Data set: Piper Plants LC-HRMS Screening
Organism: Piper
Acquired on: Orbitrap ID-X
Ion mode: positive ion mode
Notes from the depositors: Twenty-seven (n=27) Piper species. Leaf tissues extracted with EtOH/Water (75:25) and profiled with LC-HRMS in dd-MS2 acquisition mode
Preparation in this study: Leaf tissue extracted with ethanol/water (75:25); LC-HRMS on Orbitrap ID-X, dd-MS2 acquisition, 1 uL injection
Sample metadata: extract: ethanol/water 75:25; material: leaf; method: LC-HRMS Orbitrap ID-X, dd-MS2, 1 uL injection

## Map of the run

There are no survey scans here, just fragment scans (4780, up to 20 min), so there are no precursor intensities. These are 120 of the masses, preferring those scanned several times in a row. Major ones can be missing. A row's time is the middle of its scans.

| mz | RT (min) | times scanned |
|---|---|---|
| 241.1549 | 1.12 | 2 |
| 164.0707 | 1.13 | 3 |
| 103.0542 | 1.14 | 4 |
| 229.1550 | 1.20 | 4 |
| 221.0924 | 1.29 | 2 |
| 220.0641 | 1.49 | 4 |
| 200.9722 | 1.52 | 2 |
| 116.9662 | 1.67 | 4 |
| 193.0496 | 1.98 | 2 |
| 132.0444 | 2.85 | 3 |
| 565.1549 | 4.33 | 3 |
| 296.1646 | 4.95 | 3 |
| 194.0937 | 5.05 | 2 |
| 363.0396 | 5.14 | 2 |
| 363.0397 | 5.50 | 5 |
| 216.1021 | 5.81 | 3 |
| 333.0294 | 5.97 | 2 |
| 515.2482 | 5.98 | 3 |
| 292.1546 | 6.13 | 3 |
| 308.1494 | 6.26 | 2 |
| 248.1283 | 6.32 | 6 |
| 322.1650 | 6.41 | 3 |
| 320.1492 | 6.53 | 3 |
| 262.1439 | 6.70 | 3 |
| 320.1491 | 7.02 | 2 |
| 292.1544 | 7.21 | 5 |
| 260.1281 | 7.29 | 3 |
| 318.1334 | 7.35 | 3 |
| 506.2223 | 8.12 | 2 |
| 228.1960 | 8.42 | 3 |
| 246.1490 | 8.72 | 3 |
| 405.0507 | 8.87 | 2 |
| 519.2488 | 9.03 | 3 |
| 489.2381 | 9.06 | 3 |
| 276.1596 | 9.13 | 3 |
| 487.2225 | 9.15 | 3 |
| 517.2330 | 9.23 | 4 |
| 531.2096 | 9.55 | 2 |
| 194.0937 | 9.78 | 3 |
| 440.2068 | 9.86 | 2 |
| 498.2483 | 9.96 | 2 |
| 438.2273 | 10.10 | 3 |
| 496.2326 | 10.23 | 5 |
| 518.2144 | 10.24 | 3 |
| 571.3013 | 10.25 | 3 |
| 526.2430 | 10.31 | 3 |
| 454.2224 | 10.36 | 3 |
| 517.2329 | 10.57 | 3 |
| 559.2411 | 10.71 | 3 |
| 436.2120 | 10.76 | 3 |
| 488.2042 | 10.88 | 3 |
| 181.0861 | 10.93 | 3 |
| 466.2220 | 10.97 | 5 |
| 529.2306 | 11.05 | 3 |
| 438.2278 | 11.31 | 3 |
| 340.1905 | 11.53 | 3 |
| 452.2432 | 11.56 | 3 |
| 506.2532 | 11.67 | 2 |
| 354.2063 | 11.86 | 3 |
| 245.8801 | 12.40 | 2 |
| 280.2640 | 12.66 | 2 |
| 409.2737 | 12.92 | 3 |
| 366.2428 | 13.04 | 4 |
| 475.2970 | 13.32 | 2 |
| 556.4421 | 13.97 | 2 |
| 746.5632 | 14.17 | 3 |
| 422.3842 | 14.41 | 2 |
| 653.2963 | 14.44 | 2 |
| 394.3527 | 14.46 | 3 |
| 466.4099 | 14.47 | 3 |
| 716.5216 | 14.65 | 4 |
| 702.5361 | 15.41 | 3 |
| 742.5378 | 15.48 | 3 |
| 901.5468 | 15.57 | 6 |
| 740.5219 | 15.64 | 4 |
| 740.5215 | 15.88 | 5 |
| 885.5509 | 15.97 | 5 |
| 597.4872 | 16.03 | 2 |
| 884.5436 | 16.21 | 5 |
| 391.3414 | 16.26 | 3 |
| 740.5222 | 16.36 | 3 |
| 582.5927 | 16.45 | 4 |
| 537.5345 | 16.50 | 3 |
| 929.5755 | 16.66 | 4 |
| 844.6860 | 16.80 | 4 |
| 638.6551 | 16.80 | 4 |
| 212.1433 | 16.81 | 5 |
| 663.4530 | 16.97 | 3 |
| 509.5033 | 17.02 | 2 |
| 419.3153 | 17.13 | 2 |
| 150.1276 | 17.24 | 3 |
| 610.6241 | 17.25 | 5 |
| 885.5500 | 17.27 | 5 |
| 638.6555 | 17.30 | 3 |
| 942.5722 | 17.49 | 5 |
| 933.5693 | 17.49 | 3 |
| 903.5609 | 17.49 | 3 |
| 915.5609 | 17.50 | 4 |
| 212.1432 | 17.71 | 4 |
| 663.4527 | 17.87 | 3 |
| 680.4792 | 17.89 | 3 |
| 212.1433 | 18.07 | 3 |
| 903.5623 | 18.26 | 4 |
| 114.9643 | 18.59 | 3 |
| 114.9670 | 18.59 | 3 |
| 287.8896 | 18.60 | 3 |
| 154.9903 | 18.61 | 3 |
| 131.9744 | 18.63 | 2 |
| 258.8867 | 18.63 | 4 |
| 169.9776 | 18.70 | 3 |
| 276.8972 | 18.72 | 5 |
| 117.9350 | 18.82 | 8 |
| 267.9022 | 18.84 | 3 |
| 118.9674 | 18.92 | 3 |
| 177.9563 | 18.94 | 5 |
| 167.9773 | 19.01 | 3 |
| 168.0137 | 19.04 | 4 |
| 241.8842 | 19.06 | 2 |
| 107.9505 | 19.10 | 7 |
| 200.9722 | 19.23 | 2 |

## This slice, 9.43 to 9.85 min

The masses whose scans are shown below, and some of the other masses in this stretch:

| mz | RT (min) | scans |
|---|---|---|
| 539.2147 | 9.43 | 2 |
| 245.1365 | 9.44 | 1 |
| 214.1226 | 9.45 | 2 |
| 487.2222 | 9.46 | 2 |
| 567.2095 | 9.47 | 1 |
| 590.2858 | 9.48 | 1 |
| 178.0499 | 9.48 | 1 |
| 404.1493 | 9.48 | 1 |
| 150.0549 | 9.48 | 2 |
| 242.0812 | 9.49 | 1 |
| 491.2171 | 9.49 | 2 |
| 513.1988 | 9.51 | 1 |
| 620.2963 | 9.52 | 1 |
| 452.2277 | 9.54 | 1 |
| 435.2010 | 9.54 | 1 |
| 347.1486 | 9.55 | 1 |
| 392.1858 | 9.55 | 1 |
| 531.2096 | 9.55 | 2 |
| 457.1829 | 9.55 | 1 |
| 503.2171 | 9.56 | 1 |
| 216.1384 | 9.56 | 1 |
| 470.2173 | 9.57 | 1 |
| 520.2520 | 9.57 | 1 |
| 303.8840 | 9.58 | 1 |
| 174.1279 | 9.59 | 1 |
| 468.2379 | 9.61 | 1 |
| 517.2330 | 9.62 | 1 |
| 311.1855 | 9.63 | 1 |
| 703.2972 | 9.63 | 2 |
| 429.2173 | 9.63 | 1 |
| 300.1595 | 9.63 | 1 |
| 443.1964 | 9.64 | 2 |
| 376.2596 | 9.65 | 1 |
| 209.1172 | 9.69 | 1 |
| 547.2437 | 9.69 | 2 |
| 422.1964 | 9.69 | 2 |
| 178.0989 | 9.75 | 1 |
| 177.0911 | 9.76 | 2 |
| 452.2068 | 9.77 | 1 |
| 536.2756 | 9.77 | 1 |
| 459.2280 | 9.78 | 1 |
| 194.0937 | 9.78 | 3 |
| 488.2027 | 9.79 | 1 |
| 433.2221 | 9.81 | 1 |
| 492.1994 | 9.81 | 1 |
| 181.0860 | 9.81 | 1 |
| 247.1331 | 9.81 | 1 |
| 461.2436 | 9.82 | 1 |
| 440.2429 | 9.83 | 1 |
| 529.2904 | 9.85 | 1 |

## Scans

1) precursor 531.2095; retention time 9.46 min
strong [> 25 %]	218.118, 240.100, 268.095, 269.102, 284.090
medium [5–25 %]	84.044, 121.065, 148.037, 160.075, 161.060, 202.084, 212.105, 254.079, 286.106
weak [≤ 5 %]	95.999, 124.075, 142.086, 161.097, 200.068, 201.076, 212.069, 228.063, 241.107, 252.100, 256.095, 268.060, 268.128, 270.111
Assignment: By mass alone: 121.065 C8H9O+, 84.044 C4H6NO+. Ranked ion formulas (unconfirmed): C28H32N2NaO7+ 0.10.

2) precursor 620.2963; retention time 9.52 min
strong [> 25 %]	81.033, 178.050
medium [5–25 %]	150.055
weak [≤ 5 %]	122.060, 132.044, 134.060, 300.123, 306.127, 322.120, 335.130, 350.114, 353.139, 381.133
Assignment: By mass alone: 81.033 C5H5O+. Ranked ion formulas (unconfirmed): C34H42N3O8+ 0.19.

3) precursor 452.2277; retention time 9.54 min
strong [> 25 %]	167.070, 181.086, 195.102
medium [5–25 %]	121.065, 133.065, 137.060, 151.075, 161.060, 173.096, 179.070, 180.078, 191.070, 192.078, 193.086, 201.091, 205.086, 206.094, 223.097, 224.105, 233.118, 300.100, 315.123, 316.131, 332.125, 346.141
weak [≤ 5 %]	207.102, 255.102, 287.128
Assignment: Ion C23H34NO8+, likely [M+NH4]+ of C23H30O8; structure open. Estimated probability 0.97.
Assigned peaks:
- m/z 121.065 C8H9O+
- m/z 133.065 C9H9O+
- m/z 137.060 C8H9O2+
- m/z 151.075 C9H11O2+
- m/z 161.060 C10H9O2+
- m/z 167.070 C9H11O3+
- m/z 173.096 C12H13O+
- m/z 179.070 C10H11O3+
- m/z 181.086 C10H13O3+
- m/z 191.070 C11H11O3+
- m/z 193.086 C11H13O3+
- m/z 195.102 C11H15O3+
- m/z 201.091 C13H13O2+
- m/z 205.086 C12H13O3+
- m/z 207.102 C12H15O3+
- m/z 223.097 C12H15O4+
- m/z 233.118 C14H17O3+
- m/z 316.131 C18H20O5+•
- m/z 332.125 C18H20O6+•
- m/z 346.141 C19H22O6+•

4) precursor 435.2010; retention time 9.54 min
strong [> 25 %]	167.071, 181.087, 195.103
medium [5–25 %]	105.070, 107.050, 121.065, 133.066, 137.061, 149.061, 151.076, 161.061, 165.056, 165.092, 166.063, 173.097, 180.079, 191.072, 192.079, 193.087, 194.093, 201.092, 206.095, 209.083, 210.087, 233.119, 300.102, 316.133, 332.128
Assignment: Elutes with scan 3, and the two masses fit one molecule, C23H30O8, as [M+NH4]+ there and [M+H]+ here. That would make the ion C23H31O8+.

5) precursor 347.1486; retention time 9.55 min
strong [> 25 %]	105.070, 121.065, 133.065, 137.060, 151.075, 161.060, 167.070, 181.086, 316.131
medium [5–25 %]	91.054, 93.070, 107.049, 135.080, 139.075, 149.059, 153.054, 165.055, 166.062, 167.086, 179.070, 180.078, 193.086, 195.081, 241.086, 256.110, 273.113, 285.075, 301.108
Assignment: Tentatively COc1cc(C=Cc2cc(OC)c(OC)c(OC)c2)cc(OC)c1O or a related isomer (C19H22O6, [M+H]+). Estimated probability 0.50. Class: Stilbenes.
Assigned peaks:
- m/z 91.054 C7H7+
- m/z 93.070 C7H9+
- m/z 105.070 C8H9+
- m/z 107.049 C7H7O+
- m/z 121.065 C8H9O+
- m/z 133.065 C9H9O+
- m/z 135.080 C9H11O+
- m/z 137.060 C8H9O2+
- m/z 139.075 C8H11O2+
- m/z 149.059 C9H9O2+
- m/z 151.075 C9H11O2+
- m/z 153.054 C8H9O3+
- m/z 161.060 C10H9O2+
- m/z 165.055 C9H9O3+
- m/z 166.062 C9H10O3+•
- m/z 167.070 C9H11O3+
- m/z 167.086 C13H11+
- m/z 179.070 C10H11O3+
- m/z 180.078 C10H12O3+•
- m/z 181.086 C10H13O3+
- m/z 193.086 C11H13O3+
- m/z 195.081 C14H11O+
- m/z 241.086 C15H13O3+
- m/z 256.110 C16H16O3+•
- m/z 273.113 C16H17O4+ (C3H6O2 lost)
- m/z 285.075 C16H13O5+

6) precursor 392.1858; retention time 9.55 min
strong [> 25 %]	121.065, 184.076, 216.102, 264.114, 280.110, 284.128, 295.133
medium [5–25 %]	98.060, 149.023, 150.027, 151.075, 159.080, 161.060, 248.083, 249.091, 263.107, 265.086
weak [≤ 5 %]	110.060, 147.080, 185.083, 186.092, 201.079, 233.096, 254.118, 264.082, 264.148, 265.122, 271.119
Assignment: Formula only (level 4): ion C24H26NO4+; adduct uncertain.
Assigned peaks:
- m/z 98.060 C5H8NO+
- m/z 121.065 C8H9O+
- m/z 147.080 C10H11O+
- m/z 149.023 C8H5O3+
- m/z 151.075 C9H11O2+
- m/z 159.080 C11H11O+
- m/z 161.060 C10H9O2+
- m/z 184.076 C12H10NO+
- m/z 216.102 C13H14NO2+
- m/z 248.083 C17H12O2+•
- m/z 249.091 C17H13O2+
- m/z 263.107 C18H15O2+
- m/z 264.114 C18H16O2+•
- m/z 265.086 C17H13O3+
- m/z 280.110 C18H16O3+•
- m/z 284.128 C17H18NO3+
- m/z 295.133 C19H19O3+ (C5H7NO lost)

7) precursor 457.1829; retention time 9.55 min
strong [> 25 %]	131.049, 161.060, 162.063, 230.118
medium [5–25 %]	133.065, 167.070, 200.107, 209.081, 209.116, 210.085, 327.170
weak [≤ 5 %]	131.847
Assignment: Appears at about the same time as scan 3, and together they fit one molecule, C23H30O8, as [M+NH4]+ there and [M+Na]+ here. The ion is then C23H30NaO8+.
Assigned peaks:
- m/z 131.049 C9H7O+
- m/z 133.065 C9H9O+
- m/z 161.060 C10H9O2+
- m/z 167.070 C9H11O3+
- m/z 209.081 C11H13O4+
- m/z 209.116 C12H17O3+

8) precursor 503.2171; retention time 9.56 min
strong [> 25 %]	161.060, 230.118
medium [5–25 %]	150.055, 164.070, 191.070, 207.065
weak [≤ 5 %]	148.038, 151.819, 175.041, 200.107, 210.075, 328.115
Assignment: Tentative composition C29H31N2O6+. Estimated probability 0.75.
Assigned peaks:
- m/z 150.055 C8H8NO2+
- m/z 161.060 C10H9O2+
- m/z 164.070 C9H10NO2+
- m/z 191.070 C11H11O3+
- m/z 207.065 C11H11O4+
- m/z 230.118 C14H16NO2+

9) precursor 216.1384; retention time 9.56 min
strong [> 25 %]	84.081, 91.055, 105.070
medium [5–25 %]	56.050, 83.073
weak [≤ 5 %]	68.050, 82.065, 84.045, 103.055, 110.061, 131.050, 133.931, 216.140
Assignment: Ion C14H18NO+, likely [M+H]+ of C14H17NO; structure open. Estimated probability 0.83.
Chance of each structure for C14H17NO [M+H]+:
- N-pent-4-ynyl-3-phenylpropanamide, C#CCCCNC(=O)CCc1ccccc1: 0.11
- O=C(CCc1ccccc1)N1C=CCCC1 (in silico): 0.11
- none of these: 0.78
Assigned peaks:
- m/z 56.050 C3H6N+
- m/z 84.081 C5H10N+
- m/z 91.055 C7H7+
- m/z 105.070 C8H9+
- m/z 216.140 C14H18NO+ (precursor)

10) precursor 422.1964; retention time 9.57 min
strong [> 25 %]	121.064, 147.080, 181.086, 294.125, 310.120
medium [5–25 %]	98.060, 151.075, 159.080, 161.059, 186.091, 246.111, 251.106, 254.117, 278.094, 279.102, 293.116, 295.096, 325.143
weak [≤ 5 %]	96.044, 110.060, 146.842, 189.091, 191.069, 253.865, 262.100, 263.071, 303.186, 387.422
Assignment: Tentative composition C25H28NO5+. Estimated probability 0.60.
Assigned peaks:
- m/z 98.060 C5H8NO+
- m/z 110.060 C6H8NO+
- m/z 121.064 C8H9O+
- m/z 147.080 C10H11O+
- m/z 151.075 C9H11O2+
- m/z 159.080 C11H11O+
- m/z 161.059 C10H9O2+
- m/z 181.086 C10H13O3+
- m/z 186.091 C12H12NO+
- m/z 189.091 C12H13O2+
- m/z 246.111 C14H16NO3+
- m/z 251.106 C17H15O2+
- m/z 254.117 C16H16NO2+
- m/z 279.102 C18H15O3+
- m/z 293.116 C19H17O3+
- m/z 294.125 C19H18O3+•
- m/z 295.096 C18H15O4+
- m/z 310.120 C19H18O4+•
- m/z 325.143 C20H21O4+ (C5H7NO lost)

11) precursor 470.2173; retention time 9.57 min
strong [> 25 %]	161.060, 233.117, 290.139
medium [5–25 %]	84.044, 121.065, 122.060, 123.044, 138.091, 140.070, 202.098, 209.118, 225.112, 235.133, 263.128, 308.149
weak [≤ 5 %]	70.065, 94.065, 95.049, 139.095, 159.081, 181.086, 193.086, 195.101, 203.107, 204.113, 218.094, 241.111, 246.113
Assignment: Tentative composition C26H32NO7+. Estimated probability 0.77.
Assigned peaks:
- m/z 84.044 C4H6NO+
- m/z 94.065 C6H8N+
- m/z 121.065 C8H9O+
- m/z 122.060 C7H8NO+
- m/z 123.044 C7H7O2+
- m/z 138.091 C8H12NO+
- m/z 140.070 C7H10NO2+
- m/z 161.060 C10H9O2+
- m/z 181.086 C10H13O3+
- m/z 193.086 C11H13O3+
- m/z 195.101 C11H15O3+
- m/z 209.118 C12H17O3+
- m/z 225.112 C12H17O4+
- m/z 233.117 C14H17O3+
- m/z 235.133 C14H19O3+
- m/z 263.128 C15H19O4+
- m/z 290.139 C16H20NO4+
- m/z 308.149 C16H22NO5+

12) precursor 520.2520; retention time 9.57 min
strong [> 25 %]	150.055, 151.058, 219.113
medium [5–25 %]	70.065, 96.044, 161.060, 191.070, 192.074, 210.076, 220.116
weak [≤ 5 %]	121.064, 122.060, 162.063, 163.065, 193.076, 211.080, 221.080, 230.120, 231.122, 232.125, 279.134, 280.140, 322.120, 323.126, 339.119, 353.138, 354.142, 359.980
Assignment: By mass alone: 96.044 C5H6NO+, 70.065 C4H8N+.

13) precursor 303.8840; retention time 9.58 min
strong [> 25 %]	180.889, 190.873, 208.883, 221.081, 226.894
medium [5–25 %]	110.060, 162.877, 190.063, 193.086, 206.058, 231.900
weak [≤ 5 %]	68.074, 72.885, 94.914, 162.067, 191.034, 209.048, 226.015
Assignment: Likely inorganic or metal-containing ion. Estimated probability 0.80.

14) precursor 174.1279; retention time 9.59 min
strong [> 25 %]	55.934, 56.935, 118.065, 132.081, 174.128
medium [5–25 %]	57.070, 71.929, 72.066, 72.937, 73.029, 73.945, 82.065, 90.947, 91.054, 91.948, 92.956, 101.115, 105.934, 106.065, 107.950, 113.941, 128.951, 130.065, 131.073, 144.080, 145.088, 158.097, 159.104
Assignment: Ion C12H16N+, likely [M+H]+ of C12H15N; structure open. Estimated probability 0.79.
Chance of each structure for C12H15N [M+H]+:
- 2,2,4-Trimethyl-1,2-dihydroquinoline, CC1=CC(C)(C)Nc2ccccc21: 0.45
- 2,2,3-trimethyl-1H-quinoline, CC1=Cc2ccccc2NC1(C)C: 0.06
- none of these: 0.49
Assigned peaks:
- m/z 57.070 C4H9+
- m/z 82.065 C5H8N+ (C7H8 lost)
- m/z 91.054 C7H7+ (C5H9N lost)
- m/z 106.065 C7H8N+ (C5H8 lost)
- m/z 118.065 C8H8N+ (C4H8 lost)
- m/z 130.065 C9H8N+ (C3H8 lost)
- m/z 131.073 C9H9N+•
- m/z 132.081 C9H10N+ (C3H6 lost)
- m/z 144.080 C10H10N+ (C2H6 lost)
- m/z 145.088 C10H11N+•
- m/z 158.097 C11H12N+ (CH4 lost)
- m/z 159.104 C11H13N+•
- m/z 174.128 C12H16N+ (precursor)

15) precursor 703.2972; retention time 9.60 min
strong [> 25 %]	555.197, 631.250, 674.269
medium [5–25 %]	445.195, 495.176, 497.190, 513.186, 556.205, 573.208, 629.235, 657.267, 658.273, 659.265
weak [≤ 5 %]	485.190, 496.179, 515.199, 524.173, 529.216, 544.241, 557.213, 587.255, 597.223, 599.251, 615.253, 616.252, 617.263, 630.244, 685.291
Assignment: Precursor loses CH3NO to 658.273. Ranked ion formulas (unconfirmed): C37H43N4O10+ 0.24.

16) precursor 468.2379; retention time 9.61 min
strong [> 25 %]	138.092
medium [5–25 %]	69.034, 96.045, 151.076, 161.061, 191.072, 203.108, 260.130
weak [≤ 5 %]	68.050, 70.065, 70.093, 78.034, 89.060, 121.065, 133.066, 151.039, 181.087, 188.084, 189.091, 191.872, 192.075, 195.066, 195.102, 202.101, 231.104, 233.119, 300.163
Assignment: By mass alone: 96.045 C5H6NO+, 69.034 C4H5O+.

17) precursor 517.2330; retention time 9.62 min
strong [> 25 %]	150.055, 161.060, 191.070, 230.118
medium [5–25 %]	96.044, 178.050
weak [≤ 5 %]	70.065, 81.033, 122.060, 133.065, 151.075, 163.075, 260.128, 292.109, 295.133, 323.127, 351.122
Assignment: Tentative composition C30H33N2O6+. Estimated probability 0.74.
Assigned peaks:
- m/z 96.044 C5H6NO+
- m/z 150.055 C8H8NO2+
- m/z 161.060 C10H9O2+
- m/z 178.050 C9H8NO3+
- m/z 191.070 C11H11O3+
- m/z 230.118 C14H16NO2+
- m/z 323.127 C20H19O4+

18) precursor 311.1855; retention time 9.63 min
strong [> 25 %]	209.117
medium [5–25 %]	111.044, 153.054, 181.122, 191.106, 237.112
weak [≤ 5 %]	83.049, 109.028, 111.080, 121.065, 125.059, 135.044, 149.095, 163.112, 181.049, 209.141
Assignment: The ion is C17H27O5+. Estimated probability 0.97.
Assigned peaks:
- m/z 83.049 C5H7O+
- m/z 111.044 C6H7O2+
- m/z 125.059 C7H9O2+
- m/z 153.054 C8H9O3+
- m/z 181.049 C9H9O4+
- m/z 181.122 C11H17O2+
- m/z 191.106 C12H15O2+
- m/z 209.117 C12H17O3+
- m/z 237.112 C13H17O4+ (C4H10O lost)

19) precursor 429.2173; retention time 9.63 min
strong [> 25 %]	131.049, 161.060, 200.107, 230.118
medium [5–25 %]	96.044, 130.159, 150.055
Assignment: By mass alone: 130.159 C8H20N+, 96.044 C5H6NO+.

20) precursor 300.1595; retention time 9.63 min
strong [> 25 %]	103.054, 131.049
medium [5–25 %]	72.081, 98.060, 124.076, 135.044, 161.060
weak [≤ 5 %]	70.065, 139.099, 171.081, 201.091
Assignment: Ion C18H22NO3+, likely [M+H]+ of C18H21NO3; structure open. Estimated probability 0.97.
Assigned peaks:
- m/z 72.081 C4H10N+
- m/z 98.060 C5H8NO+
- m/z 103.054 C8H7+
- m/z 124.076 C7H10NO+
- m/z 131.049 C9H7O+
- m/z 135.044 C8H7O2+
- m/z 161.060 C10H9O2+

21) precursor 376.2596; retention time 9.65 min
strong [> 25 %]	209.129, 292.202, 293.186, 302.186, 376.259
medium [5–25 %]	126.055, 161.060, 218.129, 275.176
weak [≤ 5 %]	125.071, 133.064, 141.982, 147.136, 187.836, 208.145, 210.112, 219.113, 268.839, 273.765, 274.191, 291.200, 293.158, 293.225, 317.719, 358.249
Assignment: Tentatively CC(C)(C)C(=O)Nc1cc(NC(=O)C(C)(C)C)cc(NC(=O)C(C)(C)C)c1 (C21H33N3O3, [M+H]+). Estimated probability 0.69.
Chance of each structure for C21H33N3O3 [M+H]+:
- CC(C)(C)C(=O)Nc1cc(NC(=O)C(C)(C)C)cc(NC(=O)C(C)(C)C)c1: 0.69
- none of these: 0.31
Assigned peaks:
- m/z 126.055 C6H8NO2+
- m/z 161.060 C10H9O2+
- m/z 209.129 C11H17N2O2+
- m/z 210.112 C11H16NO3+
- m/z 218.129 C12H16N3O+
- m/z 275.176 C16H23N2O2+
- m/z 292.202 C16H26N3O2+ (C5H8O lost)
- m/z 293.186 C16H25N2O3+ (C5H9N lost)
- m/z 302.186 C17H24N3O2+ (C4H10O lost)
- m/z 358.249 C21H32N3O2+ (H2O lost)
- m/z 376.259 C21H34N3O3+ (precursor)

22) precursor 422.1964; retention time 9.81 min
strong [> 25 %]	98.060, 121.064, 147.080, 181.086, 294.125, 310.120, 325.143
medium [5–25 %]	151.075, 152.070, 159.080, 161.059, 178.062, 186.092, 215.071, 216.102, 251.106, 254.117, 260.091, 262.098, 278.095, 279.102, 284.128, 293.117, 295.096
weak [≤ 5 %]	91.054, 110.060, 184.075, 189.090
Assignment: Tentative composition C25H28NO5+. Estimated probability 0.60.
Assigned peaks:
- m/z 91.054 C7H7+
- m/z 98.060 C5H8NO+
- m/z 110.060 C6H8NO+
- m/z 121.064 C8H9O+
- m/z 147.080 C10H11O+
- m/z 151.075 C9H11O2+
- m/z 152.070 C8H10NO2+
- m/z 159.080 C11H11O+
- m/z 161.059 C10H9O2+
- m/z 181.086 C10H13O3+
- m/z 184.075 C12H10NO+
- m/z 186.092 C12H12NO+
- m/z 189.090 C12H13O2+
- m/z 215.071 C13H11O3+
- m/z 216.102 C13H14NO2+
- m/z 251.106 C17H15O2+
- m/z 254.117 C16H16NO2+
- m/z 260.091 C14H14NO4+
- m/z 279.102 C18H15O3+
- m/z 284.128 C17H18NO3+
- m/z 293.117 C19H17O3+
- m/z 294.125 C19H18O3+•
- m/z 295.096 C18H15O4+
- m/z 310.120 C19H18O4+•
- m/z 325.143 C20H21O4+ (C5H7NO lost)

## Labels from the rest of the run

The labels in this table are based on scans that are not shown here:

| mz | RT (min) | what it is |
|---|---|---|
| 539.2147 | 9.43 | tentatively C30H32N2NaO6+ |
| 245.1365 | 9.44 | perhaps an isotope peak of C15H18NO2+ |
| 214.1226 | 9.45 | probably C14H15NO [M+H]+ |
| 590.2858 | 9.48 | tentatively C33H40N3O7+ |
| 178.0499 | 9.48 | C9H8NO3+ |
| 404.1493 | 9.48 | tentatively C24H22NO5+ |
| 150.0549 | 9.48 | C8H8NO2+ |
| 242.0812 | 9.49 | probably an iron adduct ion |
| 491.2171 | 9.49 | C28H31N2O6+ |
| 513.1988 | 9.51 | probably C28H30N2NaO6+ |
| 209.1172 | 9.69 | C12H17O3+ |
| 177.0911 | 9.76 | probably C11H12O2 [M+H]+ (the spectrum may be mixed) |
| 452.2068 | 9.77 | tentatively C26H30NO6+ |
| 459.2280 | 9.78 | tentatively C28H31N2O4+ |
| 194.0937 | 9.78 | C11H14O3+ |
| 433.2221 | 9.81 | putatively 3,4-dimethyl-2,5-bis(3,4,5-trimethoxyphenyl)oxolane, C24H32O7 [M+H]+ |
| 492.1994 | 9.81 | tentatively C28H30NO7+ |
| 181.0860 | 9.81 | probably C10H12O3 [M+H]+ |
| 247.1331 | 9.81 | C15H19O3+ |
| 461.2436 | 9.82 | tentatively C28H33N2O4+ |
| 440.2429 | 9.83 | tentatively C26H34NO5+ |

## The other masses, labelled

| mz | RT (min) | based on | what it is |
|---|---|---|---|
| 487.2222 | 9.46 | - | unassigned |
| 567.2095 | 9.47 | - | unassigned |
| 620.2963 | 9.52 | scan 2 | unassigned |
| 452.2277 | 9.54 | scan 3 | probably C23H30O8 [M+NH4]+ |
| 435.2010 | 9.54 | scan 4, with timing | probably [M+H]+ of the molecule that gives 452.2277 (C23H30O8) |
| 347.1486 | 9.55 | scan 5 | tentatively COc1cc(C=Cc2cc(OC)c(OC)c(OC)c2)cc(OC)c1O or an isomer, C19H22O6 [M+H]+ |
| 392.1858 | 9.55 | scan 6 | C24H26NO4+ |
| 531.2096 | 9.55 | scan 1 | unassigned |
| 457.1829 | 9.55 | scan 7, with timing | probably [M+Na]+ of the molecule that gives 452.2277 (C23H30O8) |
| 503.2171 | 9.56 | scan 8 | tentatively C29H31N2O6+ |
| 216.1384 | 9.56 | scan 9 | probably C14H17NO [M+H]+ |
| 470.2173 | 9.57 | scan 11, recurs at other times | tentatively C26H32NO7+ (perhaps background, or a peak's tail) |
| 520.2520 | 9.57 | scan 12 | unassigned |
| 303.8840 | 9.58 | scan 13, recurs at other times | probably an inorganic or metal-containing ion (perhaps background, or a peak's tail) |
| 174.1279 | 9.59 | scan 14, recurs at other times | probably C12H15N [M+H]+ (perhaps background, or a peak's tail) |
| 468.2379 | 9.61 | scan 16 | unassigned |
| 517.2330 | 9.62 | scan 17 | tentatively C30H33N2O6+ |
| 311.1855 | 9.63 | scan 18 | C17H27O5+ |
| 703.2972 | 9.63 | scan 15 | unassigned |
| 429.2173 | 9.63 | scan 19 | unassigned |
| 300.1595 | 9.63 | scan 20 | probably C18H21NO3 [M+H]+ |
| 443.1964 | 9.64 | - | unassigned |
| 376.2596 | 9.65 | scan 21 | tentatively CC(C)(C)C(=O)Nc1cc(NC(=O)C(C)(C)C)cc(NC(=O)C(C)(C)C)c1, C21H33N3O3 [M+H]+, usually a lab contaminant |
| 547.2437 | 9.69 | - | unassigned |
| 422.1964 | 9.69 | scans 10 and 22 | tentatively C25H28NO5+ |
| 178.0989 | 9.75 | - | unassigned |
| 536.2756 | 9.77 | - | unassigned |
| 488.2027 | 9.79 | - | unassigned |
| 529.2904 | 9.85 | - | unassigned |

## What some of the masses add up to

- At 9.54 min, 3 masses probably come from one molecule, C23H30O8: 452.2277 [M+NH4]+, 435.2010 [M+H]+ and 457.1829 [M+Na]+.